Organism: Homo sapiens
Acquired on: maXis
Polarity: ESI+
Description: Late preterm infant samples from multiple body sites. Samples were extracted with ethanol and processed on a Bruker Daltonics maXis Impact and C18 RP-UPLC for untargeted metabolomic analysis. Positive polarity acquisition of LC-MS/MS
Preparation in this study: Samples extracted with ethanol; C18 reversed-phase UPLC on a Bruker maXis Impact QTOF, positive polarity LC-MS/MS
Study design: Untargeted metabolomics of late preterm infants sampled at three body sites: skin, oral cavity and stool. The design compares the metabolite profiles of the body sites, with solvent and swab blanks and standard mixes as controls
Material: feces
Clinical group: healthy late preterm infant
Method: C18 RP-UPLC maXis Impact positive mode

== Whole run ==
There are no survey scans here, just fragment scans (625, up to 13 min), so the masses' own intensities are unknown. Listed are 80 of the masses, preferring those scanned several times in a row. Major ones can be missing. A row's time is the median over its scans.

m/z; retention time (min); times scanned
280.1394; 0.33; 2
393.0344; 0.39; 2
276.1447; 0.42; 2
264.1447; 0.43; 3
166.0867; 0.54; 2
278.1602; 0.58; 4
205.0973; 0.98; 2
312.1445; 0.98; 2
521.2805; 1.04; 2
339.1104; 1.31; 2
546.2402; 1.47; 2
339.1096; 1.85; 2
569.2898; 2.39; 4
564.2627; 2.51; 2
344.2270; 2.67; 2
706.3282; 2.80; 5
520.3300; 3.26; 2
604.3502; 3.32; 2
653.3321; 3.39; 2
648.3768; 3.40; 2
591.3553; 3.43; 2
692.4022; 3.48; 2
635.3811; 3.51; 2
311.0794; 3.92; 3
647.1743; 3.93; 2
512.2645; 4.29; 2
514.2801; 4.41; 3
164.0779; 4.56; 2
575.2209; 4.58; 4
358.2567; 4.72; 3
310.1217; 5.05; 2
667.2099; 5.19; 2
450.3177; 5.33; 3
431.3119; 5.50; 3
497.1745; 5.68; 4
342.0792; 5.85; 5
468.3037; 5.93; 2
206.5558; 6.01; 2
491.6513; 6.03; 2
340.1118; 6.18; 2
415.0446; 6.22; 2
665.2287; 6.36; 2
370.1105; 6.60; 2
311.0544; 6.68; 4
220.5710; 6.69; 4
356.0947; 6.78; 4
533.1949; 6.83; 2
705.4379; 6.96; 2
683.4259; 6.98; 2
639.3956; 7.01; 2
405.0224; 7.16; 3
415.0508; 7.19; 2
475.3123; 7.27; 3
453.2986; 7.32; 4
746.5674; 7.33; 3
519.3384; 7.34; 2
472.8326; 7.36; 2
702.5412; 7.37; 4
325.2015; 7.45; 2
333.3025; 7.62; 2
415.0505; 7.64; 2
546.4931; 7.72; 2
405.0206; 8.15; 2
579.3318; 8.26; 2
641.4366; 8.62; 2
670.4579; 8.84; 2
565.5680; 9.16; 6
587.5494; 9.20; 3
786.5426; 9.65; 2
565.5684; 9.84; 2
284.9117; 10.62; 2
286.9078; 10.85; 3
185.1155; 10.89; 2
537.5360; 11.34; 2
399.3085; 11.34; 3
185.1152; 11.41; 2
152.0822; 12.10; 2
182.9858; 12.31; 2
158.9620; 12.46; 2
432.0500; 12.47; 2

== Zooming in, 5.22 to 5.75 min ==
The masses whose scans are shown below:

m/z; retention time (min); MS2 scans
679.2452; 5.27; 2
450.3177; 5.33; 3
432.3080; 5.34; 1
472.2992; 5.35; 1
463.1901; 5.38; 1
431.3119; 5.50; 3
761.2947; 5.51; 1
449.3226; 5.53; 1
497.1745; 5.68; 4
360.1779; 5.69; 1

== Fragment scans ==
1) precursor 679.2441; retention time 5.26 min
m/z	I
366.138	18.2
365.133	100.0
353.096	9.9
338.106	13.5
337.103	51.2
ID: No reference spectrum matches. Candidate ion formulas, none certain: C29H43O18+ 0.21.

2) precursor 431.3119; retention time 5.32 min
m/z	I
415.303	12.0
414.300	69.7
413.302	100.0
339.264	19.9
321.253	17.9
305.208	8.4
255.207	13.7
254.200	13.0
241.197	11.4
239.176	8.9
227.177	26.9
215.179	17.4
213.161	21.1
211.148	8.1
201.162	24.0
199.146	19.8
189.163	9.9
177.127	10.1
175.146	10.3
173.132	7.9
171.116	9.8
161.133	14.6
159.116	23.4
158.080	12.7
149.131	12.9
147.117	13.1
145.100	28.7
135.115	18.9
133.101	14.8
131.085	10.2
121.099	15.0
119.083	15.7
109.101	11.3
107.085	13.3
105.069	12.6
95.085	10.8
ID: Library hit: CC(CCCC(CO)C(=O)O)C1CCC2C3C(O)CC4CC(O)CCC4(C)C3CC(O)C12C; C27H46O6; [M+H-2H2O]+. Alternative with the same formula: Varanic acid (CC(CCC(O)C(C)C(=O)O)C1CCC2C3C(O)CC4CC(O)CCC4(C)C3CC(O)C12C).
Peak assignments: m/z 413.302 C27H41O3+ loss of H2O; m/z 305.208 C19H29O3+; m/z 241.197 C18H25+; m/z 227.177 C17H23+; m/z 215.179 C16H23+; m/z 201.162 C15H21+; m/z 199.146 C15H19+; m/z 175.146 C13H19+; m/z 173.132 C13H17+; m/z 171.116 C13H15+; m/z 161.133 C12H17+; m/z 159.116 C12H15+; m/z 149.131 C11H17+; m/z 147.117 C11H15+; m/z 145.100 C11H13+; m/z 135.115 C10H15+; m/z 133.101 C10H13+; m/z 131.085 C10H11+; m/z 121.099 C9H13+; m/z 119.083 C9H11+; m/z 109.101 C8H13+; m/z 107.085 C8H11+; m/z 105.069 C8H9+; m/z 95.085 C7H11+

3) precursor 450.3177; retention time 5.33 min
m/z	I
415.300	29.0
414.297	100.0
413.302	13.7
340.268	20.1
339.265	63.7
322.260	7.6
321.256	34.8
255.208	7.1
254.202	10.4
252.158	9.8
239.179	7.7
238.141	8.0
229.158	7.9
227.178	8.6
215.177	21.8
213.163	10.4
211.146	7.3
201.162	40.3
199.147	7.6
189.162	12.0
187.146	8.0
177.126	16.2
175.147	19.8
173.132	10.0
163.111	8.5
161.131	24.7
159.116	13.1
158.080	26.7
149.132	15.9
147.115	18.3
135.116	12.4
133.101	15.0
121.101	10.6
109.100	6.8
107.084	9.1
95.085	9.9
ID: Level 2: Glycoursodeoxycholic acid | C26H43NO5 | [M+H]+ | C1CC2(C)C(C(C)CCC(=O)NCC(=O)O)CCC2C2C(O)CC3CC(O)CCC3(C)C12 Could also be glycodeoxycholic acid (CC(CCC(=O)NCC(=O)O)C1CCC2C3CCC4CC(O)CCC4(C)C3CC(O)C12C). Class: Steroids and steroid derivatives.
Peak assignments: m/z 414.297 C26H40NO3+ loss of 2 H2O; m/z 339.265 C24H35O+; m/z 321.256 C24H33+; m/z 252.158 C14H22NO3+; m/z 239.179 C18H23+; m/z 238.141 C13H20NO3+; m/z 229.158 C16H21O+; m/z 227.178 C17H23+; m/z 215.177 C16H23+; m/z 213.163 C16H21+; m/z 211.146 C16H19+; m/z 201.162 C15H21+; m/z 199.147 C15H19+; m/z 189.162 C14H21+; m/z 187.146 C14H19+; m/z 177.126 C12H17O+; m/z 175.147 C13H19+; m/z 173.132 C13H17+; m/z 163.111 C11H15O+; m/z 161.131 C12H17+; m/z 159.116 C12H15+; m/z 158.080 C7H12NO3+; m/z 149.132 C11H17+; m/z 147.115 C11H15+; m/z 135.116 C10H15+; m/z 133.101 C10H13+; m/z 121.101 C9H13+; m/z 109.100 C8H13+; m/z 107.084 C8H11+; m/z 95.085 C7H11+

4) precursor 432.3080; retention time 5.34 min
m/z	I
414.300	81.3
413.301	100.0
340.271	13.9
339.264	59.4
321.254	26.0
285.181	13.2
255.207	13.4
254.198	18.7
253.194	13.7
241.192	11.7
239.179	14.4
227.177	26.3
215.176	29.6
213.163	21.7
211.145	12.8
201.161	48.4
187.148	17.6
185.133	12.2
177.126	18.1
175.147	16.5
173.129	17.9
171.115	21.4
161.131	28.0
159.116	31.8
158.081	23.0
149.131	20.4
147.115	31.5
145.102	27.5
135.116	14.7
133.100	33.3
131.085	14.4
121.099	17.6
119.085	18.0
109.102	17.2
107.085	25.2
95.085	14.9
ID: Comes out with scan 3, and together they fit one molecule, C26H43NO5, as [M+H]+ there and [M+H-H2O]+ here. That would make the ion C26H42NO4+.
Peak assignments: m/z 414.300 C26H40NO3+ loss of H2O; m/z 339.264 C24H35O+ loss of C2H7NO3; m/z 321.254 C24H33+; m/z 285.181 C19H25O2+; m/z 253.194 C19H25+; m/z 241.192 C18H25+; m/z 239.179 C18H23+; m/z 227.177 C17H23+; m/z 215.176 C16H23+; m/z 213.163 C16H21+; m/z 187.148 C14H19+; m/z 185.133 C14H17+; m/z 177.126 C12H17O+; m/z 175.147 C13H19+; m/z 171.115 C13H15+; m/z 161.131 C12H17+; m/z 159.116 C12H15+; m/z 158.081 C7H12NO3+; m/z 149.131 C11H17+; m/z 147.115 C11H15+; m/z 145.102 C11H13+; m/z 135.116 C10H15+; m/z 133.100 C10H13+; m/z 131.085 C10H11+; m/z 121.099 C9H13+; m/z 119.085 C9H11+; m/z 109.102 C8H13+; m/z 107.085 C8H11+; m/z 95.085 C7H11+

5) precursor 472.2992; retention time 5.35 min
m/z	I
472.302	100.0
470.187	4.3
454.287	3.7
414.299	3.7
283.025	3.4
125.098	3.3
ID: Elutes with scan 3, and together they fit one molecule, C26H43NO5, as [M+H]+ there and [M+Na]+ here. That would make the ion C26H43NNaO5+.
Peak assignments: m/z 472.302 C26H43NNaO5+ precursor; m/z 454.287 C26H41NNaO4+ loss of H2O; m/z 125.098 C8H13O+
Possible structures for C26H43NO5 [M+Na]+ (probability): glycodeoxycholic acid, CC(CCC(=O)NCC(=O)O)C1CCC2C3CCC4CC(O)CCC4(C)C3CC(O)C12C (0.27); none of these (0.73)

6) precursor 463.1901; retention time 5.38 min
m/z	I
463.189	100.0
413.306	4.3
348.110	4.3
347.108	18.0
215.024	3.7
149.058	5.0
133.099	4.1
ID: Likely formula C22H32O9 ([M+Na]+, ion C22H32NaO9+). (p = 0.81).
Peak assignments: m/z 463.189 C22H32NaO9+ precursor; m/z 347.108 C16H20NaO7+

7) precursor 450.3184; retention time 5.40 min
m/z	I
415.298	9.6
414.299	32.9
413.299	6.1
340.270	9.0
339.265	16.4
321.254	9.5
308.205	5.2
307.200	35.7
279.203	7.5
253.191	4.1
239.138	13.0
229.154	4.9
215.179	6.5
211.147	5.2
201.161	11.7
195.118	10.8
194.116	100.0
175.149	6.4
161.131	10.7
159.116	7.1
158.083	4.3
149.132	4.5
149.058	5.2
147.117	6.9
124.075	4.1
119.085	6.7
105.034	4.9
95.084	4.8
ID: Tentatively glycodeoxycholic acid, CC(CCC(=O)NCC(=O)O)C1CCC2C3CCC4CC(O)CCC4(C)C3CC(O)C12C (C26H43NO5, [M+H]+). (p = 0.52). Likely class: Steroids and steroid derivatives. A better scan would help confirm this.
Peak assignments: m/z 414.299 C26H40NO3+ loss of 2 H2O; m/z 339.265 C24H35O+; m/z 321.254 C24H33+; m/z 215.179 C16H23+; m/z 211.147 C16H19+; m/z 194.116 C11H16NO2+; m/z 175.149 C13H19+; m/z 161.131 C12H17+; m/z 159.116 C12H15+; m/z 149.132 C11H17+; m/z 149.058 C9H9O2+; m/z 147.117 C11H15+; m/z 124.075 C7H10NO+; m/z 119.085 C9H11+; m/z 105.034 C7H5O+; m/z 95.084 C7H11+
Possible structures for C26H43NO5 [M+H]+ (probability): glycodeoxycholic acid, CC(CCC(=O)NCC(=O)O)C1CCC2C3CCC4CC(O)CCC4(C)C3CC(O)C12C (0.52); CC(CCC(=O)NCC(=O)O)C1CCC2C3C(O)CC4C(O)CCCC4(C)C3CCC12C (0.03); none of these (0.45)

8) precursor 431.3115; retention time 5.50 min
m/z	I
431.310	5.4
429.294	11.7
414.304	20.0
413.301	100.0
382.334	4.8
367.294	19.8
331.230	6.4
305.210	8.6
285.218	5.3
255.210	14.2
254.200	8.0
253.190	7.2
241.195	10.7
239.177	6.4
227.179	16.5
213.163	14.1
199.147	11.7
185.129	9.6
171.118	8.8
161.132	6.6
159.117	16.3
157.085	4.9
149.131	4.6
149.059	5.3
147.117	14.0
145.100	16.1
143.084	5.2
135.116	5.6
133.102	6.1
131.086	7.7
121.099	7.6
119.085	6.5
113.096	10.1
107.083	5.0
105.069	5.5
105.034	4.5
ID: Ion formula C27H43O4+; adduct and structure open. (p = 1.00). Likely class: Steroids and steroid derivatives.
Peak assignments: m/z 431.310 C27H43O4+ precursor; m/z 413.301 C27H41O3+ loss of H2O; m/z 305.210 C19H29O3+; m/z 285.218 C20H29O+; m/z 255.210 C19H27+; m/z 241.195 C18H25+; m/z 239.177 C18H23+; m/z 227.179 C17H23+; m/z 213.163 C16H21+; m/z 199.147 C15H19+; m/z 171.118 C13H15+; m/z 161.132 C12H17+; m/z 159.117 C12H15+; m/z 157.085 C8H13O3+; m/z 149.131 C11H17+; m/z 149.059 C9H9O2+; m/z 147.117 C11H15+; m/z 145.100 C11H13+; m/z 143.084 C11H11+; m/z 135.116 C10H15+; m/z 133.102 C10H13+; m/z 131.086 C10H11+; m/z 119.085 C9H11+; m/z 113.096 C7H13O+; m/z 105.069 C8H9+; m/z 105.034 C7H5O+

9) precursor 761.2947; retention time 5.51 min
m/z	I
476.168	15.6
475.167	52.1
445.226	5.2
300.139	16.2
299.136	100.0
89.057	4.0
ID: [M+H]+ of C39H44N4O12; a weak lead is Bilirubin glucuronide, C=CC1=C(C)C(=Cc2[nH]c(Cc3[nH]c(C=C4NC(=O)C(C)=C4C=C)c(C)c3CCC(=O)O)c(CCC(=O)OC3OC(C(=O)O)C(O)C(O)C3O)c2C)NC1=O or something close to it. (p = 0.52). Likely class: Tetrapyrroles and derivatives.
Possible structures for C39H44N4O12 [M+H]+ (probability): Bilirubin glucuronide, C=CC1=C(C)C(=Cc2[nH]c(Cc3[nH]c(C=C4NC(=O)C(C)=C4C=C)c(C)c3CCC(=O)O)c(CCC(=O)OC3OC(C(=O)O)C(O)C(O)C3O)c2C)NC1=O (0.23); mono(glucosyluronic acid)bilirubin, C=CC1=C(C)C(=Cc2[nH]c(Cc3[nH]c(C=C4NC(=O)C(C)=C4C=C)c(C)c3CCC(=O)OC3OC(C(=O)O)C(O)C(O)C3O)c(CCC(=O)O)c2C)NC1=O (0.21); C=CC1=C(C)C(=Cc2[nH]c(Cc3[nH]c(C=C4NC(=O)C(C)=C4C=C)c(C)c3CCC(=O)O)c(CCC(=O)OC3C(O)C(O)OC(C(=O)O)C3O)c2C)NC1=O (0.03); C=CC1=C(C)C(=Cc2[nH]c(Cc3[nH]c(C=C4NC(=O)C(C)=C4C=C)c(C)c3CCC(=O)O)c(CCC(=O)OC3C(O)OC(C(=O)O)C(O)C3O)c2C)NC1=O (0.03); none of these (0.50)

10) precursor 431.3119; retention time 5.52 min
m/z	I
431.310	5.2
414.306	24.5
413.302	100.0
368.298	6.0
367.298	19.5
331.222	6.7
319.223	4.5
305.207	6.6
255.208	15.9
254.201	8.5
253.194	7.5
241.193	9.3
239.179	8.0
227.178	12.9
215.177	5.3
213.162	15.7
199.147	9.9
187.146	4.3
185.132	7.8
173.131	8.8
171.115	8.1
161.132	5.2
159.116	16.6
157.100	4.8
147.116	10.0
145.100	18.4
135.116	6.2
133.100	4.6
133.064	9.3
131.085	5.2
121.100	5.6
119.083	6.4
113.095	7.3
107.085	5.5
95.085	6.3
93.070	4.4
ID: C27H46O6, [M+H-2H2O]+, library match (level 2). SMILES CC(CCCC(CO)C(=O)O)C1CCC2C3C(O)CC4CC(O)CCC4(C)C3CC(O)C12C.
Peak assignments: m/z 431.310 C27H43O4+ precursor; m/z 413.302 C27H41O3+ loss of H2O; m/z 331.222 C21H31O3+; m/z 319.223 C20H31O3+; m/z 255.208 C19H27+; m/z 253.194 C19H25+; m/z 241.193 C18H25+; m/z 239.179 C18H23+; m/z 227.178 C17H23+; m/z 215.177 C16H23+; m/z 213.162 C16H21+; m/z 199.147 C15H19+; m/z 187.146 C14H19+; m/z 185.132 C14H17+; m/z 173.131 C13H17+; m/z 171.115 C13H15+; m/z 161.132 C12H17+; m/z 159.116 C12H15+; m/z 157.100 C12H13+; m/z 147.116 C11H15+; m/z 145.100 C11H13+; m/z 135.116 C10H15+; m/z 133.100 C10H13+; m/z 131.085 C10H11+; m/z 121.100 C9H13+; m/z 107.085 C8H11+; m/z 95.085 C7H11+

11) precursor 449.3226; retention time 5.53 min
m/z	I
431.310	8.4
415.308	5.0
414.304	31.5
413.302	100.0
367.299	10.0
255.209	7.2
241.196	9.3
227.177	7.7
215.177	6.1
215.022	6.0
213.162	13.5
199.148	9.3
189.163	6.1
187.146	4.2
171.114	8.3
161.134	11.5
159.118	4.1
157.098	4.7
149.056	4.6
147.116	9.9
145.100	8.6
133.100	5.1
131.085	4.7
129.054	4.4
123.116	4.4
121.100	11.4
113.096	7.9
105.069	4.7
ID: This mass peaks at the same time as that of scan 2, and together they fit one molecule, C27H46O6, as [M+H-2H2O]+ there and [M+H-H2O]+ here. [M+H-H2O]+ of C27H46O6; probably CC(CCCC(CO)C(=O)O)C1CCC2C3C(O)CC4CC(O)CCC4(C)C3CC(O)C12C or a near isomer. (p = 0.72). Likely class: Steroids and steroid derivatives.
Peak assignments: m/z 431.310 C27H43O4+ loss of H2O; m/z 413.302 C27H41O3+ loss of 2 H2O; m/z 367.299 C26H39O+; m/z 255.209 C19H27+; m/z 241.196 C18H25+; m/z 227.177 C17H23+; m/z 215.177 C16H23+; m/z 213.162 C16H21+; m/z 199.148 C15H19+; m/z 189.163 C14H21+; m/z 187.146 C14H19+; m/z 161.134 C12H17+; m/z 159.118 C12H15+; m/z 147.116 C11H15+; m/z 145.100 C11H13+; m/z 133.100 C10H13+; m/z 131.085 C10H11+; m/z 129.054 C6H9O3+; m/z 123.116 C9H15+; m/z 121.100 C9H13+; m/z 113.096 C7H13O+; m/z 105.069 C8H9+

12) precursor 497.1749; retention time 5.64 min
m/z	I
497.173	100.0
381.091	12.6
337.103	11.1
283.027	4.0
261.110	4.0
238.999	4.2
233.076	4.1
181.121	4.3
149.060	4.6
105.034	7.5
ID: Likely formula C25H30O9 ([M+Na]+, ion C25H30NaO9+). (p = 0.86). Likely class: Benzene and substituted derivatives. A better scan would help confirm this.
Peak assignments: m/z 497.173 C25H30NaO9+ precursor; m/z 381.091 C19H18NaO7+; m/z 233.076 C11H14NaO4+; m/z 149.060 C9H9O2+; m/z 105.034 C7H5O+

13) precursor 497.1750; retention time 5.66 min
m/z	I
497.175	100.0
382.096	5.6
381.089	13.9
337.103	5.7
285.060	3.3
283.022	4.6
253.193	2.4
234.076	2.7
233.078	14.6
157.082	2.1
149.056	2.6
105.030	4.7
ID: Likely formula C25H30O9 ([M+Na]+, ion C25H30NaO9+). (p = 0.87). Likely class: Benzene and substituted derivatives.
Peak assignments: m/z 497.175 C25H30NaO9+ precursor; m/z 381.089 C19H18NaO7+; m/z 157.082 C6H14NaO3+; m/z 149.056 C7H10NaO2+; m/z 105.030 C5H6NaO+

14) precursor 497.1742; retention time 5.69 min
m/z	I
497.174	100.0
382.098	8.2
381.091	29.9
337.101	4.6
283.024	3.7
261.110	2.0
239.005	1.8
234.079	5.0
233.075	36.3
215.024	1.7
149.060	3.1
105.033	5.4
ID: Likely formula C25H30O9 ([M+Na]+, ion C25H30NaO9+). (p = 0.90). Likely class: Benzene and substituted derivatives.
Peak assignments: m/z 497.174 C25H30NaO9+ precursor; m/z 381.091 C19H18NaO7+; m/z 337.101 C18H18NaO5+; m/z 233.075 C11H14NaO4+; m/z 149.060 C9H9O2+; m/z 105.033 C7H5O+

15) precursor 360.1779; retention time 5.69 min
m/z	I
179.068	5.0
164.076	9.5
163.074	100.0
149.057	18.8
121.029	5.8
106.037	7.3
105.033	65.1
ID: Tentatively Di(propylene glycol) dibenzoate, CC(COCC(C)OC(=O)c1ccccc1)OC(=O)c1ccccc1 (C20H22O5, [M+NH4]+). (p = 0.62). Likely class: Benzene and substituted derivatives.
Peak assignments: m/z 179.068 C10H11O3+; m/z 163.074 C10H11O2+; m/z 121.029 C7H5O2+; m/z 105.033 C7H5O+
Possible structures for C20H22O5 [M+NH4]+ (probability): Di(propylene glycol) dibenzoate, CC(COCC(C)OC(=O)c1ccccc1)OC(=O)c1ccccc1 (0.62); 2-(2-benzoyloxypropoxy)propyl benzoate, CC(COC(=O)c1ccccc1)OCC(C)OC(=O)c1ccccc1 (0.14); 2-(1-benzoyloxypropan-2-yloxy)propyl benzoate, CC(COC(=O)c1ccccc1)OC(C)COC(=O)c1ccccc1 (0.06); 3-(3-benzoyloxypropoxy)propyl benzoate, O=C(OCCCOCCCOC(=O)c1ccccc1)c1ccccc1 (0.04); none of these (0.14)

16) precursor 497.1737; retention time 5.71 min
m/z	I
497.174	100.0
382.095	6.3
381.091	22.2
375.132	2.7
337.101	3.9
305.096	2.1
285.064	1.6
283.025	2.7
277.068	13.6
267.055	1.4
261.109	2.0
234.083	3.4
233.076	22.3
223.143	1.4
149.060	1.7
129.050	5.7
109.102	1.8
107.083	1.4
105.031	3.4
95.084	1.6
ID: Likely formula C25H30O9 ([M+Na]+, ion C25H30NaO9+). (p = 0.88). Likely class: Benzene and substituted derivatives.
Peak assignments: m/z 497.174 C25H30NaO9+ precursor; m/z 381.091 C19H18NaO7+; m/z 337.101 C18H18NaO5+; m/z 305.096 C14H18NaO6+; m/z 233.076 C11H14NaO4+; m/z 149.060 C9H9O2+; m/z 109.102 C8H13+; m/z 105.031 C5H6NaO+

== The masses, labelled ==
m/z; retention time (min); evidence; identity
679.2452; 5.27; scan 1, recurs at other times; unknown (perhaps background, or a peak's tail)
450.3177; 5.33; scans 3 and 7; putatively Glycoursodeoxycholic acid or an isomer, C26H43NO5 [M+H]+
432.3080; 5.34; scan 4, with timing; probably [M+H-H2O]+ of the molecule that gives 450.3177 (putatively Glycoursodeoxycholic acid or an isomer)
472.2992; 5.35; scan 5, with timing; probably [M+Na]+ of the molecule that gives 450.3177 (putatively Glycoursodeoxycholic acid or an isomer)
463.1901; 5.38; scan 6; probably C22H32O9 [M+Na]+
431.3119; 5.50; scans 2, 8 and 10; putatively CC(CCCC(CO)C(=O)O)C1CCC2C3C(O)CC4CC(O)CCC4(C)C3CC(O)C12C or an isomer, C27H46O6 [M+H-2H2O]+
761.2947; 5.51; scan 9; tentatively Bilirubin glucuronide or an isomer, C39H44N4O12 [M+H]+
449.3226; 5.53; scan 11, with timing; probably [M+H-H2O]+ of the molecule that gives 431.3119 (C27H46O6)
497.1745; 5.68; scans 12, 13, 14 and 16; probably C25H30O9 [M+Na]+
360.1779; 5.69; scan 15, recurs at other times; tentatively Di(propylene glycol) dibenzoate, C20H22O5 [M+NH4]+, usually a lab contaminant (perhaps background, or a peak's tail)

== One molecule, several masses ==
- At 5.33 min, 3 masses probably come from one molecule, putatively Glycoursodeoxycholic acid or an isomer (C26H43NO5): 450.3177 [M+H]+, 472.2992 [M+Na]+ and 432.3080 [M+H-H2O]+.
- At 5.50 min, 2 masses probably come from one molecule, putatively CC(CCCC(CO)C(=O)O)C1CCC2C3C(O)CC4CC(O)CCC4(C)C3CC(O)C12C or an isomer (C27H46O6): 431.3119 [M+H-2H2O]+ and 449.3226 [M+H-H2O]+.